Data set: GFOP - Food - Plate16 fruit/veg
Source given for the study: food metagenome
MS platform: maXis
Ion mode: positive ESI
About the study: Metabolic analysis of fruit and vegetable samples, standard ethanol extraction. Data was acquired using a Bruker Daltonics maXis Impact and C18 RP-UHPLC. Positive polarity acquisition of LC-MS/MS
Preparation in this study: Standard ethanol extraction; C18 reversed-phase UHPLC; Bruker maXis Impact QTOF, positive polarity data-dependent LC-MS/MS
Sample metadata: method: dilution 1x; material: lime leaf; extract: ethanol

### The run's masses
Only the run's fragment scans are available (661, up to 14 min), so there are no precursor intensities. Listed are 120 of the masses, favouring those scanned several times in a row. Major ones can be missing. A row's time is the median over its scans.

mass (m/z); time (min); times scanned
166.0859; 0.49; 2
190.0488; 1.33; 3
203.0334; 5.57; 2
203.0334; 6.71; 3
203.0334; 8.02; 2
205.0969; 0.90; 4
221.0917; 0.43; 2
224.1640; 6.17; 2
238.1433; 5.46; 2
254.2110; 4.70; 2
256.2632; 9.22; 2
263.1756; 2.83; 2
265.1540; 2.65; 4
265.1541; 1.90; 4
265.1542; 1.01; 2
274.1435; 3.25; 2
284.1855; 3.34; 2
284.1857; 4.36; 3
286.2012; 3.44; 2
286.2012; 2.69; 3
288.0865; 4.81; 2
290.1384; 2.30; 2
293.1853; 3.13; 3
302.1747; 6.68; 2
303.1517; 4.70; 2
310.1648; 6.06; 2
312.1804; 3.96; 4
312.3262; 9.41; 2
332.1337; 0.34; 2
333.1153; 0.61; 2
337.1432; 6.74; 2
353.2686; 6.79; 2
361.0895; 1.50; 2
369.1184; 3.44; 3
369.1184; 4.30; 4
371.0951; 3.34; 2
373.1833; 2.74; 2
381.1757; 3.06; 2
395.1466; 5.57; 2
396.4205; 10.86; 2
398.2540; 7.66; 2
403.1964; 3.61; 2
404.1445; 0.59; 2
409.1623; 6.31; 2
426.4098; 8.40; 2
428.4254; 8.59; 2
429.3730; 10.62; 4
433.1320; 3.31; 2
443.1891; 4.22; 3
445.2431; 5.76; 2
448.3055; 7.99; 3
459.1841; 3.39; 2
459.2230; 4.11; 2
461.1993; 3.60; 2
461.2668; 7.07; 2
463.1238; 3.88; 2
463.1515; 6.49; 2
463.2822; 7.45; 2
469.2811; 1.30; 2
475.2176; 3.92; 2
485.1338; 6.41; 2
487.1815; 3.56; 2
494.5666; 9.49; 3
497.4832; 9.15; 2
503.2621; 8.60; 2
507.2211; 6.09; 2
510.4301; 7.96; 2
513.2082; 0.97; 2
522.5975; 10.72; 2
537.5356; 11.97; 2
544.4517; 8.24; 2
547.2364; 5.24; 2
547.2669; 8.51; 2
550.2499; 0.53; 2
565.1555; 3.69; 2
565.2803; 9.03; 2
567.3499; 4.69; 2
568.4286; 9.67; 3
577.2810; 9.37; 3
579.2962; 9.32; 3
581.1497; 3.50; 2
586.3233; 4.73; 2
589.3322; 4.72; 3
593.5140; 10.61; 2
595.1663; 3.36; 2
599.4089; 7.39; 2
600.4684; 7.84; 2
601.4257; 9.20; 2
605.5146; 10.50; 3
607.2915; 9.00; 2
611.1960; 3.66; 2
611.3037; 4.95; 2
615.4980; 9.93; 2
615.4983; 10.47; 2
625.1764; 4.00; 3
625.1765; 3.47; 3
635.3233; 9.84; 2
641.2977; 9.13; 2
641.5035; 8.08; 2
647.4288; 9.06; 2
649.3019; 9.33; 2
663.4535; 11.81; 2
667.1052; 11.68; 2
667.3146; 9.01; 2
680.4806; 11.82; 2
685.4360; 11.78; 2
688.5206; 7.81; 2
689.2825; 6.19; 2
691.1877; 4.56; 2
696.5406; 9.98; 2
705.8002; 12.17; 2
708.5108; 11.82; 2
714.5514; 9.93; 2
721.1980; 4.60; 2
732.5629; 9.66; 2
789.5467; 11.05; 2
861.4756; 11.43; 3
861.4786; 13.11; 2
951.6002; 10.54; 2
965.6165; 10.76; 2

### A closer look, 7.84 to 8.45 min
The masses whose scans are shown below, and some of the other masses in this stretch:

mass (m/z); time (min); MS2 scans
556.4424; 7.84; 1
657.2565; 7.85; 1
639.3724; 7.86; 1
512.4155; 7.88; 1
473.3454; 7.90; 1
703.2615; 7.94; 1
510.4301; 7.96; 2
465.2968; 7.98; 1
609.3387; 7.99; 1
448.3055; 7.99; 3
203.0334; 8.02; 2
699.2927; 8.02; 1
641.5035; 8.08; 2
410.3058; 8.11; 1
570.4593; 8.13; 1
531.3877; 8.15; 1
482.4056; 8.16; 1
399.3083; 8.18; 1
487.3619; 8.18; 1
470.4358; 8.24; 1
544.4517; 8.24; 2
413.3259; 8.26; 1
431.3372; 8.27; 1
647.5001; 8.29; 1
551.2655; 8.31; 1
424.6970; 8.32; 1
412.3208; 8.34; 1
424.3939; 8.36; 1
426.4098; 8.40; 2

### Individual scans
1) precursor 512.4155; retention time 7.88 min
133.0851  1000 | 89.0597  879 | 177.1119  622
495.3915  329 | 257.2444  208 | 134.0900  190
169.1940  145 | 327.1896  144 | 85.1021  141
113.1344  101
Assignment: Tentatively Dodecylheptaglycol, CCCCCCCCCCCCOCCOCCOCCOCCOCCOCCOCCO or a related isomer (C26H54O8, [M+NH4]+).
Peaks:
  m/z 89.0597 C4H9O2+
  m/z 133.0851 C6H13O3+
  m/z 169.1940 C12H25+
  m/z 177.1119 C8H17O4+

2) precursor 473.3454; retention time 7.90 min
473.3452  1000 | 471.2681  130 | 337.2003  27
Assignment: Tentative composition C24H50NaO7+. This ion alone may not settle the call.

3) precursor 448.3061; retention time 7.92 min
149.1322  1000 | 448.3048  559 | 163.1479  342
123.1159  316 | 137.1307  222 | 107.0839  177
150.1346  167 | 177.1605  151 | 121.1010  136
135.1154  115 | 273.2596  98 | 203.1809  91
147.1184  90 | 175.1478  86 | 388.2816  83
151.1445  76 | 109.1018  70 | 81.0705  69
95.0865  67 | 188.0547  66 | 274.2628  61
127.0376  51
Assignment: Composition C26H42NO5+; not identified further.
Peaks:
  m/z 81.0705 C6H9+
  m/z 109.1018 C8H13+
  m/z 121.1010 C9H13+
  m/z 123.1159 C9H15+
  m/z 149.1322 C11H17+
  m/z 163.1479 C12H19+
  m/z 175.1478 C13H19+
  m/z 188.0547 C7H10NO5+
  m/z 388.2816 C24H38NO3+ (loss of C2H4O2)
  m/z 448.3048 precursor

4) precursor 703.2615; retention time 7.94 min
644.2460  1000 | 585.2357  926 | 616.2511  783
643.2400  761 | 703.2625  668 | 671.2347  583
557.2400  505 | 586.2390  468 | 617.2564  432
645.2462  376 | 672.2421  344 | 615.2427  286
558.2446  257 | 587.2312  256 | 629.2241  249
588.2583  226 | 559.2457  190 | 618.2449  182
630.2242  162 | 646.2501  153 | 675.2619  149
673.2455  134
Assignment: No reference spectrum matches. No confident formula. Mass differences fit CH4O to 671.2347, C2H4O2 to 643.2400.

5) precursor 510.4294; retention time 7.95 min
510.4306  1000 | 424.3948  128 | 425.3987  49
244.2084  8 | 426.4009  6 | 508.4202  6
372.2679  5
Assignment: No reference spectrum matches. Tentative formulas, best first: C34H56NO2+, score 0.68. Top candidate: [M+H]+ of C34H55NO2.

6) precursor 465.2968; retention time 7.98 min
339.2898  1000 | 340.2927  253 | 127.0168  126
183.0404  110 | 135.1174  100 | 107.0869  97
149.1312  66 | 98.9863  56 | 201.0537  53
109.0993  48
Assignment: Likely formula C23H45O7P ([M+H]+, ion C23H46O7P+). Class: Glycerophospholipids.
Peaks:
  m/z 135.1174 C10H15+
  m/z 149.1312 C11H17+
  m/z 183.0404 C5H12O5P+
  m/z 339.2898 C21H39O3+
Candidates for C23H45O7P [M+H]+, with the chance of each:
  CCCCCCCCC=CCCCCCCCC(=O)OCC(O)COP(=O)(O)OCC (0.48)
  CCCCCCCCC=CCCCCCCCC(=O)OCC(O)COP(=O)(OC)OC (0.19)
  none of these (0.33)

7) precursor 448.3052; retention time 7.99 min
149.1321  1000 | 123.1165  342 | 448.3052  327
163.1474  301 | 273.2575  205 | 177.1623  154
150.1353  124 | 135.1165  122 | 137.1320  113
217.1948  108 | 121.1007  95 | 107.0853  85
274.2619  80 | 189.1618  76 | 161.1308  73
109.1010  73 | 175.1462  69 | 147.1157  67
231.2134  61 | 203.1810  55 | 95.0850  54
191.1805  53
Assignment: Composition C26H42NO5+; not identified further.
Peaks:
  m/z 95.0850 C7H11+
  m/z 107.0853 C8H11+
  m/z 109.1010 C8H13+
  m/z 121.1007 C9H13+
  m/z 123.1165 C9H15+
  m/z 135.1165 C10H15+
  m/z 137.1320 C10H17+
  m/z 147.1157 C11H15+
  m/z 149.1321 C11H17+
  m/z 163.1474 C12H19+
  m/z 217.1948 C16H25+
  m/z 273.2575 C20H33+
  m/z 448.3052 precursor

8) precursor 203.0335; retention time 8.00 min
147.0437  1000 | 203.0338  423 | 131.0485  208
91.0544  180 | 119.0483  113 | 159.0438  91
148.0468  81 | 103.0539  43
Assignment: Likely formula C11H6O4 ([M+H]+, ion C11H7O4+).
Peaks:
  m/z 103.0539 C8H7+ (loss of C3O4)
  m/z 119.0483 C8H7O+ (loss of C3O3)
  m/z 131.0485 C9H7O+ (loss of C2O3)
  m/z 147.0437 C9H7O2+ (loss of C2O2)
  m/z 159.0438 C10H7O2+ (loss of CO2)
  m/z 203.0338 precursor

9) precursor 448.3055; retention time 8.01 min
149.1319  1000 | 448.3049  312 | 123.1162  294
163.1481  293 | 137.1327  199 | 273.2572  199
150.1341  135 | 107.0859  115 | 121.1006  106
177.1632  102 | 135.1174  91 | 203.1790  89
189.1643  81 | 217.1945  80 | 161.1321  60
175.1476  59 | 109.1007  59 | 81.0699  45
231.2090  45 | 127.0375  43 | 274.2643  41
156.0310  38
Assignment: Composition C26H42NO5+; not identified further.
Peaks:
  m/z 81.0699 C6H9+
  m/z 107.0859 C8H11+
  m/z 109.1007 C8H13+
  m/z 121.1006 C9H13+
  m/z 123.1162 C9H15+
  m/z 135.1174 C10H15+
  m/z 137.1327 C10H17+
  m/z 149.1319 C11H17+
  m/z 161.1321 C12H17+
  m/z 163.1481 C12H19+
  m/z 175.1476 C13H19+
  m/z 177.1632 C13H21+
  m/z 189.1643 C14H21+
  m/z 203.1790 C15H23+
  m/z 217.1945 C16H25+
  m/z 231.2090 C17H27+
  m/z 273.2572 C20H33+
  m/z 448.3049 precursor

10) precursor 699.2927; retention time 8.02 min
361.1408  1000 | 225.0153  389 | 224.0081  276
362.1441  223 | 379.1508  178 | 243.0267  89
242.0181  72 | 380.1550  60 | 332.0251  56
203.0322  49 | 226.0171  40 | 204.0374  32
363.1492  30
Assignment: Composition C42H44NaO8+; not identified further.
Peaks:
  m/z 225.0153 C11H6NaO4+
  m/z 243.0267 C11H8NaO5+
  m/z 379.1508 C21H24NaO5+

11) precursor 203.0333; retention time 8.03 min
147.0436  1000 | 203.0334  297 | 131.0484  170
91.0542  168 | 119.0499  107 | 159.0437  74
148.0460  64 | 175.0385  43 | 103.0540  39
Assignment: Likely formula C11H6O4 ([M+H]+, ion C11H7O4+). Class: Coumarins and derivatives.
Peaks:
  m/z 119.0499 C8H7O+ (loss of C3O3)
  m/z 131.0484 C9H7O+ (loss of C2O3)
  m/z 147.0436 C9H7O2+ (loss of C2O2)
  m/z 159.0437 C10H7O2+ (loss of CO2)
  m/z 175.0385 C10H7O3+ (loss of CO)
  m/z 203.0334 precursor

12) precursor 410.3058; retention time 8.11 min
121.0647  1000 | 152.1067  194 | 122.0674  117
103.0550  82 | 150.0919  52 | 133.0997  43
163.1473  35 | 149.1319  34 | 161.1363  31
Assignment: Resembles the [M+H]+ spectrum of FA 18:4 amide of tyramine (m/z 396.2897); the precursor differs by +CH2. Formula C27H39NO2, [M+H]+. Treat the relationship as a lead only.
Peaks:
  m/z 103.0550 C8H7+
  m/z 121.0647 C8H9O+
  m/z 149.1319 C11H17+
  m/z 150.0919 C9H12NO+
  m/z 152.1067 C9H14NO+
  m/z 163.1473 C12H19+

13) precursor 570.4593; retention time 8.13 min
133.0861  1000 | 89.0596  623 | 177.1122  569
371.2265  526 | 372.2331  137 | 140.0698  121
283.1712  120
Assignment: Likely formula C29H60O9 ([M+NH4]+, ion C29H64NO9+).
Peaks:
  m/z 89.0596 C4H9O2+
  m/z 133.0861 C6H13O3+
  m/z 177.1122 C8H17O4+
  m/z 371.2265 C16H35O9+
Candidates for C29H60O9 [M+NH4]+, with the chance of each:
  CCCCCCCCCCCC(C)OCCOCCOCCOCCOCCOCCOCCOCCO (0.26)
  CCCCCCCCCCCCCOCCOCCOCCOCCOCCOCCOCCOCCO (0.14)
  CCCCCCCCCCC(CC)OCCOCCOCCOCCOCCOCCOCCOCCO (in silico) (0.04)
  CCCCCCC(CCCCCC)OCCOCCOCCOCCOCCOCCOCCOCCO (in silico) (0.03)
  none of these (0.53)

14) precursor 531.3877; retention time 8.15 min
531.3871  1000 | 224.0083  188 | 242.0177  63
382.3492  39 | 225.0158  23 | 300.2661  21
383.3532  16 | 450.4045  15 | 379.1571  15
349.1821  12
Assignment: Tentative composition C27H56NaO8+. This ion alone may not settle the call.

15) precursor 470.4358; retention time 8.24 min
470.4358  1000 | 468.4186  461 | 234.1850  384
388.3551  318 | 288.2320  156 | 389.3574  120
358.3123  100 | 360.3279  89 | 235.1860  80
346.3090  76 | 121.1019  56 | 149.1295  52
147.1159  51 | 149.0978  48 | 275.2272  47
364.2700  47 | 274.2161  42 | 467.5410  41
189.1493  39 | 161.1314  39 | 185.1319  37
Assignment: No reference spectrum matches. Tentative formulas, best first: C32H56NO+, score 0.71. Top candidate: [M+H]+ of C32H55NO. If C32H56NO+: peaks explained: 388.3551 C26H46NO+, 346.3090 C23H40NO+, 288.2320 C19H30NO+, 274.2161 C18H28NO+, 234.1850 C15H24NO+, 185.1319 C14H17+, 161.1314 C12H17+, 147.1159 C11H15+, 121.1019 C9H13+.

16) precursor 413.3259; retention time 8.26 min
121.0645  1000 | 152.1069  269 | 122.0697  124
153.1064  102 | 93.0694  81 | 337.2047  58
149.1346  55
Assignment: Composition C24H45O5+; not identified further. This ion alone may not settle the call.
Peaks:
  m/z 93.0694 C7H9+
  m/z 121.0645 C8H9O+

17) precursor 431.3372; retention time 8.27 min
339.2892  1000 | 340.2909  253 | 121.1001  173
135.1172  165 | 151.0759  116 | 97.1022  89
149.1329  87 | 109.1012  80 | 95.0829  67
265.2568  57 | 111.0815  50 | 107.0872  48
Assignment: Likely formula C24H46O6 ([M+H]+, ion C24H47O6+).
Peaks:
  m/z 109.1012 C8H13+
  m/z 121.1001 C9H13+
  m/z 135.1172 C10H15+
  m/z 149.1329 C11H17+
  m/z 151.0759 C9H11O2+
  m/z 339.2892 C21H39O3+ (loss of C3H8O3)
Candidates for C24H46O6 [M+H]+, with the chance of each:
  Diglyceryl monooleate, CCCCCCCCC=CCCCCCCCC(=O)OCC(O)COCC(O)CO (0.18)
  [2-(2,3-dihydroxypropoxy)-3-hydroxypropyl] octadec-9-enoate, CCCCCCCCC=CCCCCCCCC(=O)OCC(CO)OCC(O)CO (0.15)
  CCCCCCCCC=CCCCCCCCC(=O)OC(CO)COCC(O)CO (0.10)
  none of these (0.57)

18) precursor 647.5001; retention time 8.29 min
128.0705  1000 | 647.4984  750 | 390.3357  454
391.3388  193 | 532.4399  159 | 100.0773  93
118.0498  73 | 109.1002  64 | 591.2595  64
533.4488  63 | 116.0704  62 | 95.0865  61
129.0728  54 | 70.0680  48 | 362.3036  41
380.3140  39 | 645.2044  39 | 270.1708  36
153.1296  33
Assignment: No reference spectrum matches. Tentative formulas, best first: C38H67N2O6+, score 0.15. Low-mass fragments fit 118.0498 C4H8NO3+, 116.0704 C5H10NO2+, 109.1002 C8H13+.

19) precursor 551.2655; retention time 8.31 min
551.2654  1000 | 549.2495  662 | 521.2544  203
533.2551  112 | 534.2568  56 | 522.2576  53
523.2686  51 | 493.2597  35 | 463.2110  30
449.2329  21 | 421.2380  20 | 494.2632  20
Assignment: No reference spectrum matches. Tentative formulas, best first: C32H39O8+, score 0.38. Mass differences fit H2O to 533.2551, CH2O to 521.2544.

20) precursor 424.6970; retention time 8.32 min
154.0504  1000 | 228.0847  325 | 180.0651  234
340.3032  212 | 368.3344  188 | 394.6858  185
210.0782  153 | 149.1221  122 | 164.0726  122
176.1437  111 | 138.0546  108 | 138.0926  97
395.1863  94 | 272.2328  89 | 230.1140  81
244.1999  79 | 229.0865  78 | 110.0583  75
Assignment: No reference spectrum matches. No confident formula. Mass differences fit CH2O to 394.6858. Low-mass fragments fit 154.0504 C7H8NO3+.

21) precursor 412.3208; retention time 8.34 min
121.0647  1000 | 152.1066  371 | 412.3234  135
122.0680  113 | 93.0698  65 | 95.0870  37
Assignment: Level 3: related to FA 18:3 amide of tyramine, with +CH2 (+14.0157 Da). Formula C27H41NO2, [M+H]+. Most simply one more CH2 (methylated form or homolog), position undetermined. The scaffold is a hypothesis.
Peaks:
  m/z 93.0698 C7H9+
  m/z 121.0647 C8H9O+
  m/z 152.1066 C9H14NO+
  m/z 412.3234 precursor

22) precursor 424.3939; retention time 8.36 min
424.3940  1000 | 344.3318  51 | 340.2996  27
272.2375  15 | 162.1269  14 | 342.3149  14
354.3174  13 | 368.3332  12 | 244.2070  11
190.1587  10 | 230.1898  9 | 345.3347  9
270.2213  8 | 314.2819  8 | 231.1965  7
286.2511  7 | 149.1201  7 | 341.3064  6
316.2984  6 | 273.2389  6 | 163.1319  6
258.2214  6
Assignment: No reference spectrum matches. Tentative formulas, best first: C30H50N+, score 0.74. Top candidate: [M+H]+ of C30H49N. If C30H50N+: assigned ions: 344.3318 C24H42N+, 342.3149 C24H40N+, 340.2996 C24H38N+, 316.2984 C22H38N+, 314.2819 C22H36N+, 286.2511 C20H32N+, 272.2375 C19H30N+, 270.2213 C19H28N+, 258.2214 C18H28N+, 244.2070 C17H26N+, 230.1898 C16H24N+, 190.1587 C13H20N+, 162.1269 C11H16N+.

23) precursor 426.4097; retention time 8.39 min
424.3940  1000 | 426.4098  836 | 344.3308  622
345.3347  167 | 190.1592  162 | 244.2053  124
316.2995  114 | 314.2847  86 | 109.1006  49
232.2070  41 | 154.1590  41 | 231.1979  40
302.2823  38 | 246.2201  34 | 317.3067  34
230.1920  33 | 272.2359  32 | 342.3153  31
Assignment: Tentative composition C30H52N+.

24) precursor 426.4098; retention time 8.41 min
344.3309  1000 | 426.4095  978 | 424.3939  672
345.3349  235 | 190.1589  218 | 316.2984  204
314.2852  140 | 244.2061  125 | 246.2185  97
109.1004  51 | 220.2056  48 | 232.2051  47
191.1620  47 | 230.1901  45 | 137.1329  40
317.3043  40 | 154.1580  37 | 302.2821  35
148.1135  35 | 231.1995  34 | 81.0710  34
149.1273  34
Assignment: Tentative composition C30H52N+.
Peaks:
  m/z 109.1004 C8H13+
  m/z 137.1329 C10H17+
  m/z 190.1589 C13H20N+
  m/z 220.2056 C15H26N+
  m/z 230.1901 C16H24N+
  m/z 232.2051 C16H26N+
  m/z 244.2061 C17H26N+
  m/z 314.2852 C22H36N+
  m/z 316.2984 C22H38N+
  m/z 344.3309 C24H42N+ (loss of C6H10)
  m/z 426.4095 precursor

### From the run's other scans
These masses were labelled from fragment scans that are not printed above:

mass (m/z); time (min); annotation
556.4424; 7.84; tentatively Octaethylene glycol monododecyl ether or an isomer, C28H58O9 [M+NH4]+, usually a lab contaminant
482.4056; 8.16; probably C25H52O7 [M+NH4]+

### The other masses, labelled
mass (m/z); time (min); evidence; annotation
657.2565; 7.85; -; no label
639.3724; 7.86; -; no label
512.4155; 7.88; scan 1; tentatively Dodecylheptaglycol or an isomer, C26H54O8 [M+NH4]+, usually a lab contaminant
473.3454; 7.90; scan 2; tentatively C24H50NaO7+
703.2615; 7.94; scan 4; no label
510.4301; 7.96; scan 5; no label
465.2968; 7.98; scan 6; probably C23H45O7P [M+H]+
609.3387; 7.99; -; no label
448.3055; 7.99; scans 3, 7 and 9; C26H42NO5+
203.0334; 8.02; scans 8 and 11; probably C11H6O4 [M+H]+
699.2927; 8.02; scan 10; C42H44NaO8+
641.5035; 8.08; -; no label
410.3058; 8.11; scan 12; probably C27H39NO2 [M+H]+
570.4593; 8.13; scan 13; probably C29H60O9 [M+NH4]+
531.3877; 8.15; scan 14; tentatively C27H56NaO8+
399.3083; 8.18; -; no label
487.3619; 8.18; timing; probably [M+Na]+ of the molecule that gives 482.4056 (C25H52O7)
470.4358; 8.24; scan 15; no label
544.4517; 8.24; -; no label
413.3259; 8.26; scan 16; probably C24H45O5+
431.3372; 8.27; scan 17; probably C24H46O6 [M+H]+
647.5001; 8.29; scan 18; no label
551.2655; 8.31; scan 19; no label
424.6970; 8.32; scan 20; no label
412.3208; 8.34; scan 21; probably C27H41NO2 [M+H]+
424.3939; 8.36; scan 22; no label
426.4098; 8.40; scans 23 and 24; tentatively C30H52N+

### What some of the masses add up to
- At 8.16 min, 2 masses probably come from one molecule, C25H52O7: 482.4056 [M+NH4]+ and 487.3619 [M+Na]+.